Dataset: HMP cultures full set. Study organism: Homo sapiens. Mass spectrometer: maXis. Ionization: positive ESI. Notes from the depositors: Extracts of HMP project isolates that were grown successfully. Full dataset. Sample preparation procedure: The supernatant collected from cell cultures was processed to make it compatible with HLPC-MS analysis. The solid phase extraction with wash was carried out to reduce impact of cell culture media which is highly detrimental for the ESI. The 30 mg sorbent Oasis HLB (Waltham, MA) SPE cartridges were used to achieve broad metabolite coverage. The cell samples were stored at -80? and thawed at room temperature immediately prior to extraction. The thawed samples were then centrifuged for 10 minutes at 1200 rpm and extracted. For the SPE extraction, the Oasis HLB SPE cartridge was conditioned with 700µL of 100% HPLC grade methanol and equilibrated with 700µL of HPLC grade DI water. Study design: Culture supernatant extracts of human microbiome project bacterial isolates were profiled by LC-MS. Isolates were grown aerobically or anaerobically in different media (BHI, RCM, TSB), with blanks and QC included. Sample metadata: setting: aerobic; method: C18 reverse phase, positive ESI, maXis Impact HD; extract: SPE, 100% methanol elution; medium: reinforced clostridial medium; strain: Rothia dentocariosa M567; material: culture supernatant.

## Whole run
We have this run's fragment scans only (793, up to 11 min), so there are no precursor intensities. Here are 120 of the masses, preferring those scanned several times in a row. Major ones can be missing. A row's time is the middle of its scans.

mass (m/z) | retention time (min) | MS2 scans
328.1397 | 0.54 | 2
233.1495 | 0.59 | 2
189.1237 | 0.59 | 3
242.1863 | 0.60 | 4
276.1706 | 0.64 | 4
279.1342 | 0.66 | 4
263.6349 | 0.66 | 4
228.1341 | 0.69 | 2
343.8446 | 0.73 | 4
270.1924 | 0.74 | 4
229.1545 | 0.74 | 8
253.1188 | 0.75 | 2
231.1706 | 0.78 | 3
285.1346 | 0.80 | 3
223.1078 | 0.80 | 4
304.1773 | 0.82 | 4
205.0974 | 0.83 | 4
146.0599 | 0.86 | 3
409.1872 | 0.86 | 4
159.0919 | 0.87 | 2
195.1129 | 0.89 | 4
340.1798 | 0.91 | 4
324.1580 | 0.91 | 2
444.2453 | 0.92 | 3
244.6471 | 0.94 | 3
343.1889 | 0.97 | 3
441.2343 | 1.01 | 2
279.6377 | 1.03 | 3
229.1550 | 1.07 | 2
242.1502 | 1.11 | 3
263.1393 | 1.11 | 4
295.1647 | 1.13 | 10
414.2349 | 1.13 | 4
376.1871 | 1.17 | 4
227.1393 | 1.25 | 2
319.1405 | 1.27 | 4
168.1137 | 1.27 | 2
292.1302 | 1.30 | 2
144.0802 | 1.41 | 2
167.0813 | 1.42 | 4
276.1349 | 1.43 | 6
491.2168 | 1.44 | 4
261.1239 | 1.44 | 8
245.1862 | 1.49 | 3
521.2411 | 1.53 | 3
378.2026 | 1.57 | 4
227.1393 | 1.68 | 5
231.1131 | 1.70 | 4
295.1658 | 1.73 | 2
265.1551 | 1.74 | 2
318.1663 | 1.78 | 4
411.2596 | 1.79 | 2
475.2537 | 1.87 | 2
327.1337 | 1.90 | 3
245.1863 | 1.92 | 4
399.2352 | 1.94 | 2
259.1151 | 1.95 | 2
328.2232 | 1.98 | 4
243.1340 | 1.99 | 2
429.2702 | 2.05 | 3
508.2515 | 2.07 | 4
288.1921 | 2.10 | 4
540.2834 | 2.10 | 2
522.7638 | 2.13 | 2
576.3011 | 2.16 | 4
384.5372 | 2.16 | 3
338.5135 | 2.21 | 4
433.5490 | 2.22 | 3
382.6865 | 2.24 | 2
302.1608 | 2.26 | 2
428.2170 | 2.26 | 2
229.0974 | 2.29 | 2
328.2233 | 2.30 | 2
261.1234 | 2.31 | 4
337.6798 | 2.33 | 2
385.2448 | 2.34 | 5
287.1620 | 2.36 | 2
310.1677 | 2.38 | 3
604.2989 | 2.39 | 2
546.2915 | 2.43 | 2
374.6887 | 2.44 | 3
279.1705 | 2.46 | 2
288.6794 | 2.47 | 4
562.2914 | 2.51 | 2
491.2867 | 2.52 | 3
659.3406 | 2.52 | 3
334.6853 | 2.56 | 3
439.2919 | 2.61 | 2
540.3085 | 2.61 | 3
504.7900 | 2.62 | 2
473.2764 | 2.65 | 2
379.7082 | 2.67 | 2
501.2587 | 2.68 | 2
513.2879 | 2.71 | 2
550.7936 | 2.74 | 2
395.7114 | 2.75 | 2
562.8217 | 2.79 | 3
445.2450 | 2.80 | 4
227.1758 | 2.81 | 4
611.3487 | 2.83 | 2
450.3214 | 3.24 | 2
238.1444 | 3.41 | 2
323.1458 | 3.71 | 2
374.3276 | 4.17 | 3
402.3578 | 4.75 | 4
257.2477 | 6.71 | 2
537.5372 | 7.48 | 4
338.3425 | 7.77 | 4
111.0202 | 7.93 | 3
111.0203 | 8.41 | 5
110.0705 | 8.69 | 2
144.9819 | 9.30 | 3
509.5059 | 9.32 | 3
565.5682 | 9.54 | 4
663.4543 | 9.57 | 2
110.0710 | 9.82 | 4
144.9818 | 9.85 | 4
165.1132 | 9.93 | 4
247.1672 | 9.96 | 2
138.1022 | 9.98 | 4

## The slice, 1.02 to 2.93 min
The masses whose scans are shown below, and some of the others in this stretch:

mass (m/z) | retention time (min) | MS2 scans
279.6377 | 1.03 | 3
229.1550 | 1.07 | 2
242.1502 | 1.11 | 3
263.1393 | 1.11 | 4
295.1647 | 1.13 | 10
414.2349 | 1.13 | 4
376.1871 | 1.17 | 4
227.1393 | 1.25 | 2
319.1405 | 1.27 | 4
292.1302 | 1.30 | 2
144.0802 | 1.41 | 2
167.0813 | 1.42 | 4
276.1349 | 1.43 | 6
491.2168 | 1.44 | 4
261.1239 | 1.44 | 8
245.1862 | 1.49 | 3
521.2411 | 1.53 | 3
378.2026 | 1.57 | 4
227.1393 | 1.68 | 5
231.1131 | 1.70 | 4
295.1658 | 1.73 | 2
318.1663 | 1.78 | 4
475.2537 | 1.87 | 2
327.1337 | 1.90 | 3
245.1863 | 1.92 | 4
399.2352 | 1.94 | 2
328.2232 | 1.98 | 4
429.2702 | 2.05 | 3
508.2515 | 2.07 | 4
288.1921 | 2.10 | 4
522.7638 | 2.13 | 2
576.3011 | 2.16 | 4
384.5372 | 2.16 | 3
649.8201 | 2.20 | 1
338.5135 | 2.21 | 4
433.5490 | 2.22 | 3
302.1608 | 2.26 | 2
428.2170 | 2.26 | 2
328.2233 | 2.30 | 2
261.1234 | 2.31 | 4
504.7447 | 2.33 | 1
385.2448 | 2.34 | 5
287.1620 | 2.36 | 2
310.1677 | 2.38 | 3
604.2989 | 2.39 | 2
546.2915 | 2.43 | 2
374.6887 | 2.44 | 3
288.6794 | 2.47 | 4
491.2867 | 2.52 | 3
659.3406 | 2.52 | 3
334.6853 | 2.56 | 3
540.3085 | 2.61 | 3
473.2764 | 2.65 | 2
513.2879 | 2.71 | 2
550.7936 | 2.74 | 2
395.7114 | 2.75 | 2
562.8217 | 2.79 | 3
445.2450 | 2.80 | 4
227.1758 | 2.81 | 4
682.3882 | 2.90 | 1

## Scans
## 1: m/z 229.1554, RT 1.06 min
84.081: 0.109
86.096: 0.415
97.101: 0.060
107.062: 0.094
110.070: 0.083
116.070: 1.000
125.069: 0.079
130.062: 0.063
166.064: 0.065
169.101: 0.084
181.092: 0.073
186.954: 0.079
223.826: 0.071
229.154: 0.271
C11H21N2O3+; most likely C11H20N2O3 as [M+H]+. No structure assigned. Confidence 0.84. Likely class: Carboxylic acids and derivatives.
Annotated peaks: 84.081 = C5H10N+; 86.096 = C5H12N+; 97.101 = C7H13+; 116.070 = C5H10NO2+; 229.154 = C11H21N2O3+ (precursor)

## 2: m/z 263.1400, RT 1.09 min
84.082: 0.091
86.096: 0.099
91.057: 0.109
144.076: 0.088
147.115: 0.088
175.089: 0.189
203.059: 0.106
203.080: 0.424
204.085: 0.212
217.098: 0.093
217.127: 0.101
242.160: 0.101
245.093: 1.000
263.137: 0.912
Fragments with one fitting formula: 86.096 C5H12N+. Formula: undetermined. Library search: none.

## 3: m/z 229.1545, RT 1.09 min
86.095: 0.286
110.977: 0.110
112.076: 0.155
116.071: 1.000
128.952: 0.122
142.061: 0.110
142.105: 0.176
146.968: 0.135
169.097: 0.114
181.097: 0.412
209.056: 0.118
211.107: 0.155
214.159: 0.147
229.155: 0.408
C11H21N2O3+; most likely C11H20N2O3 as [M+H]+. No structure assigned. Confidence 0.88. Likely class: Carboxylic acids and derivatives.
Possible structures for C11H20N2O3 [M+H]+ (probability): H-Ile-Pro-OH, CCC(C)C(N)C(=O)N1CCCC1C(=O)O, p=15%; something else, p=85%
Annotated peaks: 112.076 = C6H10NO+; 116.071 = C5H10NO2+; 169.097 = C8H13N2O2+ (loss of C3H8O); 181.097 = C9H13N2O2+; 229.155 = C11H21N2O3+ (precursor)

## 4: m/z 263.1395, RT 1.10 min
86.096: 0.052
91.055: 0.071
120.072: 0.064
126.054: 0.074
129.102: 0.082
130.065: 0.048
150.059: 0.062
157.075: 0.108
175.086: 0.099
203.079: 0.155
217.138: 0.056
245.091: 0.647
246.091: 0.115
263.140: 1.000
Tentative composition C14H19N2O3+. This scan alone may not settle the call.

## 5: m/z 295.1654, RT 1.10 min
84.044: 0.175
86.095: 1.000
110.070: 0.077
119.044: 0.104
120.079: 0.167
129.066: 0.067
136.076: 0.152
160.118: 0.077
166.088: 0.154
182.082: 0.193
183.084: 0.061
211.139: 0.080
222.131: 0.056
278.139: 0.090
C15H23N2O4+; most likely C15H22N2O4 as [M+H]+. No structure assigned. Confidence 0.95. Likely class: Carboxylic acids and derivatives.
Possible structures for C15H22N2O4 [M+H]+ (probability): H-Leu-Tyr-OH, CC(C)CC(N)C(=O)NC(Cc1ccc(O)cc1)C(=O)O, p=18%; Ile-Tyr, CCC(C)C(N)C(=O)NC(Cc1ccc(O)cc1)C(=O)O, p=11%; something else, p=71%
Annotated peaks: 84.044 = C4H6NO+; 86.095 = C5H12N+; 119.044 = C3H7N2O3+; 129.066 = C5H9N2O2+; 136.076 = C8H10NO+

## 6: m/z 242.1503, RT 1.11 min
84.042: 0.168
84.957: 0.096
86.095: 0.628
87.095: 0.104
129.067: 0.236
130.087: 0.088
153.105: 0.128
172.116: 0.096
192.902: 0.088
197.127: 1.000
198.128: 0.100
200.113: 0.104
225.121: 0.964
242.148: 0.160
The ion is C11H20N3O3+. This scan alone may not settle the call.

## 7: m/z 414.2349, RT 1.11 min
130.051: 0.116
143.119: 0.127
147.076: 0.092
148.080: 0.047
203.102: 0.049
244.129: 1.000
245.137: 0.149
C18H32N5O6+; most likely C18H31N5O6 as [M+H]+. No structure assigned. Confidence 0.91. Likely class: Polypeptides.
Possible structures for C18H31N5O6 [M+H]+ (probability): CCC(C)C(NC(=O)CN)C(=O)N1CCCC1C(=O)NC(CCC(N)=O)C(=O)O (in silico), p=11%; CC(C)CC(NC(=O)CN)C(=O)N1CCCC1C(=O)NC(CCC(N)=O)C(=O)O (in silico), p=5%; something else, p=84%
Annotated peaks: 143.119 = C7H15N2O+; 147.076 = C5H11N2O3+; 203.102 = C8H15N2O4+; 244.129 = C10H18N3O4+

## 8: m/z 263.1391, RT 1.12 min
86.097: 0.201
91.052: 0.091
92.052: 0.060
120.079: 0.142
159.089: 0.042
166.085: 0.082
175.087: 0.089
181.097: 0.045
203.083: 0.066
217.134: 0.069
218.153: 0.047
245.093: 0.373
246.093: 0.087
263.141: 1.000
Precursor loses CH2O2 to 217.134. Formula: undetermined. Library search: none.

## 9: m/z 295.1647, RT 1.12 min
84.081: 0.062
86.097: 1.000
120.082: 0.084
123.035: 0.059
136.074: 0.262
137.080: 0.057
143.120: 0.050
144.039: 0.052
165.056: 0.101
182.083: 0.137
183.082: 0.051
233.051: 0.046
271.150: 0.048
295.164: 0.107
C15H23N2O4+; most likely C15H22N2O4 as [M+H]+. No structure assigned. Confidence 0.83. Likely class: Carboxylic acids and derivatives.
Possible structures for C15H22N2O4 [M+H]+ (probability): H-Leu-Tyr-OH, CC(C)CC(N)C(=O)NC(Cc1ccc(O)cc1)C(=O)O, p=20%; Ile-Tyr, CCC(C)C(N)C(=O)NC(Cc1ccc(O)cc1)C(=O)O, p=18%; something else, p=62%
Annotated peaks: 84.081 = C5H10N+; 86.097 = C5H12N+; 136.074 = C8H10NO+; 182.083 = C12H10N2+•; 295.164 = C15H23N2O4+ (precursor)

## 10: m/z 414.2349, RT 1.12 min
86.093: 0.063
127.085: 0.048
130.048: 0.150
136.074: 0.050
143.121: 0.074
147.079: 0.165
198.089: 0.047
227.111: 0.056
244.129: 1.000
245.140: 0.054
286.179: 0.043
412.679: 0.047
Tentative composition C18H32N5O6+. Confidence 0.78.
Annotated peaks: 147.079 = C10H11O+; 244.129 = C10H18N3O4+

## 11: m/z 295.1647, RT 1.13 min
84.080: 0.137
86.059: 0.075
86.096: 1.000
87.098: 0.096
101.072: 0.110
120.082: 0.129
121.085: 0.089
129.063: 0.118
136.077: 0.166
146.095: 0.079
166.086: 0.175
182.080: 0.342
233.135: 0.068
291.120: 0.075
C15H23N2O4+; most likely C15H22N2O4 as [M+H]+. No structure assigned. Confidence 0.76. Likely class: Carboxylic acids and derivatives.
Possible structures for C15H22N2O4 [M+H]+ (probability): H-Leu-Tyr-OH, CC(C)CC(N)C(=O)NC(Cc1ccc(O)cc1)C(=O)O, p=18%; Ile-Tyr, CCC(C)C(N)C(=O)NC(Cc1ccc(O)cc1)C(=O)O, p=6%; something else, p=76%
Annotated peaks: 86.059 = C4H8NO+; 86.096 = C5H12N+; 101.072 = C4H9N2O+; 121.085 = C5H13O3+; 146.095 = C10H12N+; 166.086 = C9H12NO2+

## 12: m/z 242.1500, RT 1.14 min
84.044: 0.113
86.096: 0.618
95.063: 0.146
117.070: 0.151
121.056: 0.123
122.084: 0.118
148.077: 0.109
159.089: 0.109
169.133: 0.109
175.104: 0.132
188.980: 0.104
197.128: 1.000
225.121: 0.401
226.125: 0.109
Tentative composition C11H20N3O3+. Confidence 0.81. Likely class: Carboxylic acids and derivatives.
Possible structures for C11H19N3O3 [M+H]+ (probability): CC(C)CC1NC(=O)C(CCC(N)=O)NC1=O, p=17%; CCCN1C(=O)CC(NC(C)(C)C(N)=O)C1=O, p=6%; CC(C)CC(NC(=O)C1CCC(=O)N1)C(N)=O, p=5%; something else, p=72%
Annotated peaks: 84.044 = C4H6NO+; 86.096 = C5H12N+; 117.070 = C9H9+; 122.084 = C7H10N2+•; 169.133 = C9H17N2O+ (loss of C2H3NO2); 197.128 = C10H17N2O2+ (loss of CH3NO)

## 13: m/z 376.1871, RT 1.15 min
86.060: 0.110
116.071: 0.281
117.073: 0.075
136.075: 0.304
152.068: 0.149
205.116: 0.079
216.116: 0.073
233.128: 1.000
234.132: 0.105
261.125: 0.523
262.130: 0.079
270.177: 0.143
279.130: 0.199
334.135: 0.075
C19H26N3O5+; most likely C19H25N3O5 as [M+H]+. No structure assigned. Confidence 0.84.
Possible structures for C19H25N3O5 [M+H]+ (probability): Pro-Tyr-Pro, O=C(NC(Cc1ccc(O)cc1)C(=O)N1CCCC1C(=O)O)C1CCCN1, p=19%; O=C(NC(Cc1cccc(O)c1)C(=O)N1CCCC1C(=O)O)C1CCCN1 (in silico), p=5%; O=C(NC(Cc1ccccc1O)C(=O)N1CCCC1C(=O)O)C1CCCN1 (in silico), p=5%; something else, p=71%
Annotated peaks: 86.060 = C4H8NO+; 116.071 = C5H10NO2+; 136.075 = C8H10NO+; 233.128 = C13H17N2O2+; 261.125 = C17H15N3+•

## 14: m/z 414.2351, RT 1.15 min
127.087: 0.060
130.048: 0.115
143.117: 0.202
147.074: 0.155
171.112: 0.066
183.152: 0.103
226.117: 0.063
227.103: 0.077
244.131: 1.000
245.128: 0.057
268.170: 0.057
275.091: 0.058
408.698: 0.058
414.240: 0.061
Tentative composition C18H32N5O6+. Confidence 0.58.
Annotated peaks: 127.087 = C6H11N2O+; 143.117 = C7H15N2O+; 171.112 = C8H15N2O2+; 227.103 = C10H15N2O4+

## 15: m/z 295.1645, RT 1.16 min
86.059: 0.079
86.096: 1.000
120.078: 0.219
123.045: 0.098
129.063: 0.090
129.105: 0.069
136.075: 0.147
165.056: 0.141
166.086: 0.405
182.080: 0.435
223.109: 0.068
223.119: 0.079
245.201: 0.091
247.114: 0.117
Tentatively Ile-Tyr, CCC(C)C(N)C(=O)NC(Cc1ccc(O)cc1)C(=O)O or a related isomer (C15H22N2O4, [M+H]+). Confidence 0.64.
Possible structures for C15H22N2O4 [M+H]+ (probability): Ile-Tyr, CCC(C)C(N)C(=O)NC(Cc1ccc(O)cc1)C(=O)O, p=14%; H-Leu-Tyr-OH, CC(C)CC(N)C(=O)NC(Cc1ccc(O)cc1)C(=O)O, p=11%; something else, p=75%
Annotated peaks: 86.096 = C5H12N+; 123.045 = C7H7O2+; 136.075 = C8H10NO+; 165.056 = C12H7N+•; 166.086 = C9H12NO2+; 182.080 = C9H12NO3+

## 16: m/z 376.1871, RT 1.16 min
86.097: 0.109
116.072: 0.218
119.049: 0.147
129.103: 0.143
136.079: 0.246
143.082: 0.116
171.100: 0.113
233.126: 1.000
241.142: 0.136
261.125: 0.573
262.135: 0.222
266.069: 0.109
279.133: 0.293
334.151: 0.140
C19H26N3O5+; most likely C19H25N3O5 as [M+H]+. No structure assigned. Confidence 0.82.
Possible structures for C19H25N3O5 [M+H]+ (probability): Pro-Tyr-Pro, O=C(NC(Cc1ccc(O)cc1)C(=O)N1CCCC1C(=O)O)C1CCCN1, p=20%; O=C(NC(Cc1cccc(O)c1)C(=O)N1CCCC1C(=O)O)C1CCCN1 (in silico), p=4%; O=C(NC(Cc1ccccc1O)C(=O)N1CCCC1C(=O)O)C1CCCN1 (in silico), p=4%; Tyr-Pro-Pro, NC(Cc1ccc(O)cc1)C(=O)N1CCCC1C(=O)N1CCCC1C(=O)O, p=3%; something else, p=69%
Annotated peaks: 86.097 = C5H12N+; 119.049 = C8H7O+; 129.103 = C6H13N2O+; 143.082 = C6H11N2O2+; 241.142 = C11H19N3O3+•; 261.125 = C17H15N3+•; 279.133 = C14H19N2O4+ (loss of C5H7NO); 334.151 = C17H22N2O5+•

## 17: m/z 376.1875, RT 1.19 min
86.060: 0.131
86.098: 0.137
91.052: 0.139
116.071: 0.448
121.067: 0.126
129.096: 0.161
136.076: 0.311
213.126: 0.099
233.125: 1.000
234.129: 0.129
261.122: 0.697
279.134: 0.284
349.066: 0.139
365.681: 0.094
C19H26N3O5+; most likely C19H25N3O5 as [M+H]+. No structure assigned. Confidence 0.83.
Possible structures for C19H25N3O5 [M+H]+ (probability): Pro-Tyr-Pro, O=C(NC(Cc1ccc(O)cc1)C(=O)N1CCCC1C(=O)O)C1CCCN1, p=18%; Tyr-Pro-Pro, NC(Cc1ccc(O)cc1)C(=O)N1CCCC1C(=O)N1CCCC1C(=O)O, p=12%; O=C(NC(Cc1cccc(O)c1)C(=O)N1CCCC1C(=O)O)C1CCCN1 (in silico), p=4%; O=C(NC(Cc1ccccc1O)C(=O)N1CCCC1C(=O)O)C1CCCN1 (in silico), p=3%; something else, p=63%
Annotated peaks: 86.060 = C4H8NO+; 116.071 = C5H10NO2+; 136.076 = C8H10NO+; 213.126 = C15H17O+; 261.122 = C14H17N2O3+; 279.134 = C14H19N2O4+ (loss of C5H7NO)

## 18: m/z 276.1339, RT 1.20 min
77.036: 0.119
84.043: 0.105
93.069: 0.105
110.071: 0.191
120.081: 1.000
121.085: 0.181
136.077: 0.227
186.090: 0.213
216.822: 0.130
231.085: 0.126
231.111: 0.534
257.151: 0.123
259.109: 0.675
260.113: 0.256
The ion is C14H18N3O3+. This scan alone may not settle the call.

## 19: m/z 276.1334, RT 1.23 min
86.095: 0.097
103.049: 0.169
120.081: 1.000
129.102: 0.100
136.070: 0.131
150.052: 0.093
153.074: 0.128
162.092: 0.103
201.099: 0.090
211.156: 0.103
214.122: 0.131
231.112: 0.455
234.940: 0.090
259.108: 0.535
C14H18N3O3+; most likely C14H17N3O3 as [M+H]+. No structure assigned. This scan alone may not settle the call. Confidence 0.78.
Annotated peaks: 129.102 = C6H13N2O+; 162.092 = C10H12NO+; 231.112 = C13H15N2O2+ (loss of CH3NO); 259.108 = C14H15N2O3+ (loss of NH3)

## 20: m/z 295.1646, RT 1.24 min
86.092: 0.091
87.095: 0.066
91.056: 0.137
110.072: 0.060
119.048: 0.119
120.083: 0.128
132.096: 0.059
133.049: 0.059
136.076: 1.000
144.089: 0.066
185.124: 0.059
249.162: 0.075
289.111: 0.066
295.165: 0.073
C15H23N2O4+; most likely C15H22N2O4 as [M+H]+. No structure assigned. Confidence 0.72. Likely class: Carboxylic acids and derivatives.
Possible structures for C15H22N2O4 [M+H]+ (probability): H-Tyr-Leu-OH, CC(C)CC(NC(=O)C(N)Cc1ccc(O)cc1)C(=O)O, p=10%; H-Tyr-Ile-OH, CCC(C)C(NC(=O)C(N)Cc1ccc(O)cc1)C(=O)O, p=4%; something else, p=86%
Annotated peaks: 133.049 = C5H9O4+; 136.076 = C8H10NO+; 295.165 = C15H23N2O4+ (precursor)

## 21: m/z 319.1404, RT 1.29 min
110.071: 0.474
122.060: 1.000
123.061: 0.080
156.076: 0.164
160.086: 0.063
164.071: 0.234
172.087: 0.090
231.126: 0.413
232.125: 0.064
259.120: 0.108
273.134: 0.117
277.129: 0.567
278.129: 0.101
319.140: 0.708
C15H19N4O4+; most likely C15H18N4O4 as [M+H]+. No structure assigned. Confidence 0.90. Likely class: Carboxylic acids and derivatives.
Possible structures for C15H18N4O4 [M+H]+ (probability): CC(=O)c1cccn1CCC(=O)NC(Cc1cnc[nH]1)C(=O)O (in silico), p=17%; something else, p=83%
Annotated peaks: 110.071 = C5H8N3+; 122.060 = C7H8NO+; 156.076 = C6H10N3O2+; 160.086 = C9H10N3+; 164.071 = C9H10NO2+; 172.087 = C10H10N3+; 231.126 = C14H17NO2+•; 273.134 = C14H17N4O2+ (loss of CH2O2); 277.129 = C13H17N4O3+ (loss of C2H2O); 319.140 = C15H19N4O4+ (precursor)

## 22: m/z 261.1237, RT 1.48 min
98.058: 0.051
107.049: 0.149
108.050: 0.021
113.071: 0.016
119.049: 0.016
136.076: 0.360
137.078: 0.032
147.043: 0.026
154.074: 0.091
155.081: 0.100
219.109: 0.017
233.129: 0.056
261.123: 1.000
[M+H]+ of C14H16N2O3. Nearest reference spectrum cyclo(tyrosyl-prolyl), O=C1C(Cc2ccc(O)cc2)N=C(O)C2CCCN12; the fit is partial, so an isomer is as likely. (Organic acids and derivatives > Carboxylic acids and derivatives).
Annotated peaks: 107.049 = C7H7O+; 113.071 = C5H9N2O+; 119.049 = C8H7O+; 136.076 = C8H10NO+; 147.043 = C9H7O2+; 154.074 = C7H10N2O2+•; 155.081 = C7H11N2O2+; 233.129 = C13H17N2O2+ (loss of CO); 261.123 = C14H17N2O3+ (precursor)

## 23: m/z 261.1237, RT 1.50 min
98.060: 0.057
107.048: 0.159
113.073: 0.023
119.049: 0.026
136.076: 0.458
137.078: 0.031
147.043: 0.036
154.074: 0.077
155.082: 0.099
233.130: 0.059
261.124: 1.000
[M+H]+ of C14H16N2O3. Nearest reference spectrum cyclo(tyrosyl-prolyl), O=C1C(Cc2ccc(O)cc2)N=C(O)C2CCCN12; the fit is partial, so an isomer is as likely. (Carboxylic acids and derivatives).
Annotated peaks: 98.060 = C5H8NO+; 107.048 = C7H7O+; 119.049 = C8H7O+; 136.076 = C8H10NO+; 147.043 = C9H7O2+; 154.074 = C7H10N2O2+•; 155.082 = C7H11N2O2+; 261.124 = C14H17N2O3+ (precursor)

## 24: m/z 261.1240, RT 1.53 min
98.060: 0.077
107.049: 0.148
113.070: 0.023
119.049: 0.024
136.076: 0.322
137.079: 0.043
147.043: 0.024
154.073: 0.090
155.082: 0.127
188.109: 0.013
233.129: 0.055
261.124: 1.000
Level 3: C14H16N2O3 | [M+H]+ | cyclo(tyrosyl-prolyl) or isomer | O=C1C(Cc2ccc(O)cc2)N=C(O)C2CCCN12. Compound class: Carboxylic acids and derivatives.
Annotated peaks: 98.060 = C5H8NO+; 107.049 = C7H7O+; 119.049 = C8H7O+; 136.076 = C8H10NO+; 147.043 = C9H7O2+; 154.073 = C7H10N2O2+•; 155.082 = C7H11N2O2+; 233.129 = C13H17N2O2+ (loss of CO); 261.124 = C14H17N2O3+ (precursor)

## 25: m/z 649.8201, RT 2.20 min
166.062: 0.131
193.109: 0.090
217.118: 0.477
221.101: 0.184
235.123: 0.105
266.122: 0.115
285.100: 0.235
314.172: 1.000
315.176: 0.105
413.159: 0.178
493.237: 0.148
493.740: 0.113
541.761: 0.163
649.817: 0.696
Formula: undetermined. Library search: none.

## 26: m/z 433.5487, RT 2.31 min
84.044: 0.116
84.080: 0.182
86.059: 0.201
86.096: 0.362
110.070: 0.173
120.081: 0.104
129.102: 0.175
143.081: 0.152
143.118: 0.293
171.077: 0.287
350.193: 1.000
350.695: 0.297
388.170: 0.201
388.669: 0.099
Fragments with one fitting formula: 171.077 C7H11N2O3+, 143.118 C7H15N2O+, 143.081 C6H11N2O2+, 129.102 C6H13N2O+, 86.096 C5H12N+, 84.044 C4H6NO+. Commonly read as 86.096 (leucine or isoleucine immonium), though other structures fit. Formula: undetermined. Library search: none.

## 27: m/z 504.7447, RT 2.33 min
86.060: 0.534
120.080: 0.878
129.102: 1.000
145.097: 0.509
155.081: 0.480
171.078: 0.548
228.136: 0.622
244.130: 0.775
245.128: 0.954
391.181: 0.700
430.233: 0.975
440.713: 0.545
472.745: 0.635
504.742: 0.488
Fragments with one fitting formula: 155.081 C7H11N2O2+, 145.097 C6H13N2O2+, 129.102 C6H13N2O+, 86.060 C4H8NO+. Formula: undetermined. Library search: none.

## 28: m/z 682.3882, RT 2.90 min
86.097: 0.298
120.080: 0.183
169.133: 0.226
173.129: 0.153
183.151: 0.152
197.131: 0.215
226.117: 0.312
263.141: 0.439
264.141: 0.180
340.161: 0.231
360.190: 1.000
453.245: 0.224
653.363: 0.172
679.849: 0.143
Fragments with one fitting formula: 86.097 C5H12N+. Commonly read as 86.097 (leucine or isoleucine immonium), though other structures fit. Formula: undetermined. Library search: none.

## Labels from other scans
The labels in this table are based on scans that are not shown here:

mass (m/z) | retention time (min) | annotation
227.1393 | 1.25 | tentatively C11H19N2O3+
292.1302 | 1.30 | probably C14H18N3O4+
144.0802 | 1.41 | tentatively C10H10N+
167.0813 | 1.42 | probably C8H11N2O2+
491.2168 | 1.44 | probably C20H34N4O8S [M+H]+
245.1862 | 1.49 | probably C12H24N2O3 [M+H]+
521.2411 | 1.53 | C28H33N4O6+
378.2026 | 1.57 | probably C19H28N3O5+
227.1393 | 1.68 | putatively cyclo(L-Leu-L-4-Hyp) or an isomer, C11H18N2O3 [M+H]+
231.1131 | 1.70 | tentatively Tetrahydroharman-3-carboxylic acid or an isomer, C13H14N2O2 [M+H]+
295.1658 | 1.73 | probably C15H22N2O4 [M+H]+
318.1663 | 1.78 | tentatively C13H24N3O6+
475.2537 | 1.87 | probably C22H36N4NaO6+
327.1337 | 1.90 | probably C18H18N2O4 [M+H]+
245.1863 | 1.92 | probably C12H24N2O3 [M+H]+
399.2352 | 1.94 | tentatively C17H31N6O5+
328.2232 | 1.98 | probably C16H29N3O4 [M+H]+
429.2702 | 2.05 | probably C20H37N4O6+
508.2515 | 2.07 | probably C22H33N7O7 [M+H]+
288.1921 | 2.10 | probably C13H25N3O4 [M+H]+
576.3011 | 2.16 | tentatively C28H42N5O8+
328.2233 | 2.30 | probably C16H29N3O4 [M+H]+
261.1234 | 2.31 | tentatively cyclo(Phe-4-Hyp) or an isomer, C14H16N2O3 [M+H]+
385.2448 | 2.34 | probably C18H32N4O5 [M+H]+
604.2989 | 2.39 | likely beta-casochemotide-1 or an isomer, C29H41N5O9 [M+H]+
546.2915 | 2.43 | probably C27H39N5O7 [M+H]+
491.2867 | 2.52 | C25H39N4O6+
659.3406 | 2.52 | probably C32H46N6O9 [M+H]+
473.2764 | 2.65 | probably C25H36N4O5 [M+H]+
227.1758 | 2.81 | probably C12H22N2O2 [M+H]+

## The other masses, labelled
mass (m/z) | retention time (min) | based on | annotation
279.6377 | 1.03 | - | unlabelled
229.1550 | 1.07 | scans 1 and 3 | probably C11H20N2O3 [M+H]+
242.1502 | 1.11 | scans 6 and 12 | probably C11H20N3O3+
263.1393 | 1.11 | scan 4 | tentatively C14H19N2O3+
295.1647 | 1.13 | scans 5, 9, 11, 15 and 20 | tentatively Ile-Tyr or an isomer, C15H22N2O4 [M+H]+
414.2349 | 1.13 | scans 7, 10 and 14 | probably C18H31N5O6 [M+H]+
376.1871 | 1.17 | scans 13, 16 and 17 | probably C19H25N3O5 [M+H]+
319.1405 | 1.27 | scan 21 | probably C15H18N4O4 [M+H]+
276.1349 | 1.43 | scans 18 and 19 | probably C14H17N3O3 [M+H]+
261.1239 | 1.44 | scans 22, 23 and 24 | tentatively cyclo(tyrosyl-prolyl) or an isomer, C14H16N2O3 [M+H]+
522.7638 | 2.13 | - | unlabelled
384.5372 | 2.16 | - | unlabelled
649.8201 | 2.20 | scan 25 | unlabelled
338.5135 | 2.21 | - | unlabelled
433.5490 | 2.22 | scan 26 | unlabelled
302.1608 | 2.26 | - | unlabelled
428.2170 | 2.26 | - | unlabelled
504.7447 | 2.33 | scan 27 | unlabelled
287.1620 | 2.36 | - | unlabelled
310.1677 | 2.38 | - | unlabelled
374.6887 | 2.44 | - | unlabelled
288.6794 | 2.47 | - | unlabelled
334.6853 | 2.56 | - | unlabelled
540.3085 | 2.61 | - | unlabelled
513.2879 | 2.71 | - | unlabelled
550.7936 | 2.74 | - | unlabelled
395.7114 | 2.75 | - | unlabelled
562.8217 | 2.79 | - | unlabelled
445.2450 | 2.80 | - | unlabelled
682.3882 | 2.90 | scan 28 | unlabelled